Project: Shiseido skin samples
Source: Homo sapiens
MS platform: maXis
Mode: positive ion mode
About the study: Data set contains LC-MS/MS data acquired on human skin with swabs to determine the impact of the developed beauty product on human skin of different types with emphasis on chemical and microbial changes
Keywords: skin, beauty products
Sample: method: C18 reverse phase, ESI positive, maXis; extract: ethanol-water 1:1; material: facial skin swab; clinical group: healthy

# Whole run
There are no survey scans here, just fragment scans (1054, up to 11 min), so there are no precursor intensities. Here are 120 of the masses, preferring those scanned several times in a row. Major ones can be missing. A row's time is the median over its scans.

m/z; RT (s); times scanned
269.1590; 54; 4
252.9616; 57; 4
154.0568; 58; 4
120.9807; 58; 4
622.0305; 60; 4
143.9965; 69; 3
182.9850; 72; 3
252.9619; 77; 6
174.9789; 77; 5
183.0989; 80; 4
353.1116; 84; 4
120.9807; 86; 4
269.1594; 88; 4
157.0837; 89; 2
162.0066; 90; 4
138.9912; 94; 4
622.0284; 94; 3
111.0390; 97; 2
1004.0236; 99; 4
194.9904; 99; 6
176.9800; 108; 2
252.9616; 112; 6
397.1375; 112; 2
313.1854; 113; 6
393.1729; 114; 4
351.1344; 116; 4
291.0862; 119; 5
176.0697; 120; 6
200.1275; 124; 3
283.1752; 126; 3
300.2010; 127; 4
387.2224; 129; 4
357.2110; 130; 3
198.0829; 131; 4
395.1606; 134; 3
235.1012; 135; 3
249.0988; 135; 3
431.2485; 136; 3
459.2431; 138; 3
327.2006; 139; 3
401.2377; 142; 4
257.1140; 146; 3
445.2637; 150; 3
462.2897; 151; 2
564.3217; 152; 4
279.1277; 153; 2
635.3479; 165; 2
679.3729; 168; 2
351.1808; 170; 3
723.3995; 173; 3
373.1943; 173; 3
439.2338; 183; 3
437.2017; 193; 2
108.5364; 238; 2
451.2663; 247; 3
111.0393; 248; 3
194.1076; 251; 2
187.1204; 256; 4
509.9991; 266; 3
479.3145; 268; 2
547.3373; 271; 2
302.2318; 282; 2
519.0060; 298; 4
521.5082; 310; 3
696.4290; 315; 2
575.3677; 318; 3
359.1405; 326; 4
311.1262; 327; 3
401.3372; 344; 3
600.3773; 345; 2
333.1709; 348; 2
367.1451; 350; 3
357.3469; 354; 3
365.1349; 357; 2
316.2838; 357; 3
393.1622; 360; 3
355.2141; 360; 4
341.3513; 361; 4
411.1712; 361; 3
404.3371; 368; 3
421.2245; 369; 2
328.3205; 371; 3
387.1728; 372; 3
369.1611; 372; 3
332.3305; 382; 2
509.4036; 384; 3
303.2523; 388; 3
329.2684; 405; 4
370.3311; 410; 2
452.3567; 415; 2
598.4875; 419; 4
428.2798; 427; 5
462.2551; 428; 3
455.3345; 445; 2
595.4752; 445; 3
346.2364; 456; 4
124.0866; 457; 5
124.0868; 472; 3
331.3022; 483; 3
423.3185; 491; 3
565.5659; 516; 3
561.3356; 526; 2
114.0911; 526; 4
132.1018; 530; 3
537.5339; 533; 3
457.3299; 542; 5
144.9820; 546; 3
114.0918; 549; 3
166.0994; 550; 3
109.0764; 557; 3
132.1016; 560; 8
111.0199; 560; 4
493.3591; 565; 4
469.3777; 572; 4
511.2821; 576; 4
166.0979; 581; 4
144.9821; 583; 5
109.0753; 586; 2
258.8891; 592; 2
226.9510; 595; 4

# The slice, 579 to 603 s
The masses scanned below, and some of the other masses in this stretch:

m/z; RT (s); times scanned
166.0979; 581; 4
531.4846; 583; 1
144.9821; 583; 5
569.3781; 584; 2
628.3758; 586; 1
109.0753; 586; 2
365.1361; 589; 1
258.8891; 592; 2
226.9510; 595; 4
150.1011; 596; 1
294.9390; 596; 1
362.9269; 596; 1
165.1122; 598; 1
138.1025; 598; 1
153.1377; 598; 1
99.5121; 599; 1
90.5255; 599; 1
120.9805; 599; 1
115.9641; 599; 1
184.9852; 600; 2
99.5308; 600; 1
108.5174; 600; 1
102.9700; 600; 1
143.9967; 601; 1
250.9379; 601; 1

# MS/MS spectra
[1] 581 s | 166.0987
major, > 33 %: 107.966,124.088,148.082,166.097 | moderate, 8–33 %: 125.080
Ion formula C8H12N3O+; adduct and structure open. This scan alone may not settle the call.

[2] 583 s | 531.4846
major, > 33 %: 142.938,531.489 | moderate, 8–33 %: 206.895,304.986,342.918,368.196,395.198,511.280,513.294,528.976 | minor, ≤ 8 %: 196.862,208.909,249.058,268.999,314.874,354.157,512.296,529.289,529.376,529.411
Ion formula C32H64N2NaO2+; adduct and structure open. This ion alone may not settle the call. Much of the strong signal is not assigned to this ion.

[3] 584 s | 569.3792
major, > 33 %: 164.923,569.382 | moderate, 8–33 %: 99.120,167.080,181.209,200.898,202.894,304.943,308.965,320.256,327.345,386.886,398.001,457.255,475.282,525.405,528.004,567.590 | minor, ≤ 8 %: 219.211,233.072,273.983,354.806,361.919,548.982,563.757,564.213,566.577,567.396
Ion formula C33H54NaO6+; adduct and structure open. This ion alone may not settle the call. Much of the strong signal is not assigned to this ion.

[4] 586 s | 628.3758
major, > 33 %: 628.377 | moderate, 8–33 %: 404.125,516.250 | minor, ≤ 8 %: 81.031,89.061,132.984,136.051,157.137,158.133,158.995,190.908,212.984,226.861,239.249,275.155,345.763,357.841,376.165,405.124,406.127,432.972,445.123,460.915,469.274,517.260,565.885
Tentatively Bemotrizinol, CCCCC(CC)COc1ccc(-c2nc(-c3ccc(OC)cc3)nc(-c3ccc(OCC(CC)CCCC)cc3O)n2)c(O)c1 (C38H49N3O5, [M+H]+). Likely class: Phenol ethers.
Structure candidates for C38H49N3O5 [M+H]+, most likely first: Bemotrizinol, CCCCC(CC)COc1ccc(-c2nc(-c3ccc(OC)cc3)nc(-c3ccc(OCC(CC)CCCC)cc3O)n2)c(O)c1 (0.58); CCCCC(CC)COc1cc(O)cc(-c2nc(-c3ccc(OC)cc3)nc(-c3ccc(OCC(CC)CCCC)cc3O)n2)c1 (0.06); CCCCC(CC)COc1ccc(O)c(-c2nc(-c3ccc(OC)cc3)nc(-c3ccccc3O)n2)c1OCC(CC)CCCC (0.03); other (0.33)
Peak formulas, by exact mass: 628.377 precursor; 516.250 C30H34N3O5+; 404.125 C22H18N3O5+; 376.165 C22H22N3O3+; 275.155 C19H19N2+; 239.249 C15H31N2+; 136.051 C6H6N3O+

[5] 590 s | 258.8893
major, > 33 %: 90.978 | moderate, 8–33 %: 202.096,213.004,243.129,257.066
Likely salt cluster ion: CH5O4Cl2Na3K+. This scan alone may not settle the call.

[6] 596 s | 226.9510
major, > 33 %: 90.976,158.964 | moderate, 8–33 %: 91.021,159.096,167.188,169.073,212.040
Reads as salt cluster ion. This scan alone may not settle the call.

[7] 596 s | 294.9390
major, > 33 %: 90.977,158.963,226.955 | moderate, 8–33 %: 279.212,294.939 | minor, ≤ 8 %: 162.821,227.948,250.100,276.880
Reads as salt cluster ion.

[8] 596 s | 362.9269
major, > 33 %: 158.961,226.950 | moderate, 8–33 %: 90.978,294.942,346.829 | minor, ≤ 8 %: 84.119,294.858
Reads as salt cluster ion.

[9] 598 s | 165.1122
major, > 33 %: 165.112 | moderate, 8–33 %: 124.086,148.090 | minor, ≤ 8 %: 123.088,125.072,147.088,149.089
Best ion formula, uncertain: C8H13N4+. This scan alone may not settle the call.

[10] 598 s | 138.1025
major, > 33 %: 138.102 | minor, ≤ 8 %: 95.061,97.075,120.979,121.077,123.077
Ion formula C7H12N3+; adduct and structure open.
Peak formulas, by exact mass: 138.102 precursor; 121.077 C7H9N2+ loss of NH3; 97.075 C5H9N2+ loss of C2H3N; 95.061 C5H7N2+ loss of C2H5N

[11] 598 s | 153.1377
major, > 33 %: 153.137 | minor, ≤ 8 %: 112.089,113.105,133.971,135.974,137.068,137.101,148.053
Best ion formula, uncertain: C9H17N2+. This scan alone may not settle the call.

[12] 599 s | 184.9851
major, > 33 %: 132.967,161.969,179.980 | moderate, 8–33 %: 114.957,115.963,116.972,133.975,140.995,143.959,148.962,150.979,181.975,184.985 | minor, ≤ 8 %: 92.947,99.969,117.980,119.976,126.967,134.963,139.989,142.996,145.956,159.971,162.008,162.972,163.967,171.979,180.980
Reads as inorganic or metal-containing ion.

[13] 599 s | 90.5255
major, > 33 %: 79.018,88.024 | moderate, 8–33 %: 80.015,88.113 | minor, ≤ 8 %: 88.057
No formula scored well. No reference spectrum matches.

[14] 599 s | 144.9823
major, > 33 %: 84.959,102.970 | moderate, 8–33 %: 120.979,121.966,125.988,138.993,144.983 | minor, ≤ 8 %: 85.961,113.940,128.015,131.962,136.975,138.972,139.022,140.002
Reads as inorganic or metal-containing ion.

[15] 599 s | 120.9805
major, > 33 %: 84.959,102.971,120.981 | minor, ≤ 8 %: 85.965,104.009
Neutral losses: H2O to 102.971, 2 H2O to 84.959. No formula scored well. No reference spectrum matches.

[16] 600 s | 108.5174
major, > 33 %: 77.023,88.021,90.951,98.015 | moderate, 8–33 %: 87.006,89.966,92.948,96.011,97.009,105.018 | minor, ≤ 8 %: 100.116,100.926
No formula scored well. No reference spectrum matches.

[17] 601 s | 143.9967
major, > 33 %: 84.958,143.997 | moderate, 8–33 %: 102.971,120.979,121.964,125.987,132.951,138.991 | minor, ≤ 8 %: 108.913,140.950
Reads as inorganic or metal-containing ion.

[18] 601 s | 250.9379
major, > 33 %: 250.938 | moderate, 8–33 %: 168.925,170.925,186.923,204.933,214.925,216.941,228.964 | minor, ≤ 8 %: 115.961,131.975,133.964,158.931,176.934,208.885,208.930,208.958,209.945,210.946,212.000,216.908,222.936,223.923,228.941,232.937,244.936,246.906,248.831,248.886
Best ion formula, uncertain: C4H5NaO7PS+. This scan alone may not settle the call.

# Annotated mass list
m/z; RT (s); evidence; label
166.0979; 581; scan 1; probably C8H12N3O+
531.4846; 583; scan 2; probably C32H64N2NaO2+ (the spectrum may be mixed)
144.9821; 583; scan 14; probably an inorganic or metal-containing ion
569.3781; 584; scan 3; probably C33H54NaO6+ (the spectrum may be mixed)
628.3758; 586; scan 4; tentatively Bemotrizinol, C38H49N3O5 [M+H]+, usually a lab contaminant
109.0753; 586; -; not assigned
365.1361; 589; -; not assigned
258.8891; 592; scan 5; probably a salt cluster ion
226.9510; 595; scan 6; probably a salt cluster ion
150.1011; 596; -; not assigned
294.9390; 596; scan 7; probably a salt cluster ion
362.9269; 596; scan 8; probably a salt cluster ion
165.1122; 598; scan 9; tentatively C8H13N4+
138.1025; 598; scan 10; C7H12N3+
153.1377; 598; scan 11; tentatively C9H17N2+
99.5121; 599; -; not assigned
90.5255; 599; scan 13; not assigned
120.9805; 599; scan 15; not assigned
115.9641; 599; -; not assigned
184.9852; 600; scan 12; probably an inorganic or metal-containing ion
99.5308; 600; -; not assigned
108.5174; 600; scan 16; not assigned
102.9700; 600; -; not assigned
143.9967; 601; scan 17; probably an inorganic or metal-containing ion
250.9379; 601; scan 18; tentatively C4H5NaO7PS+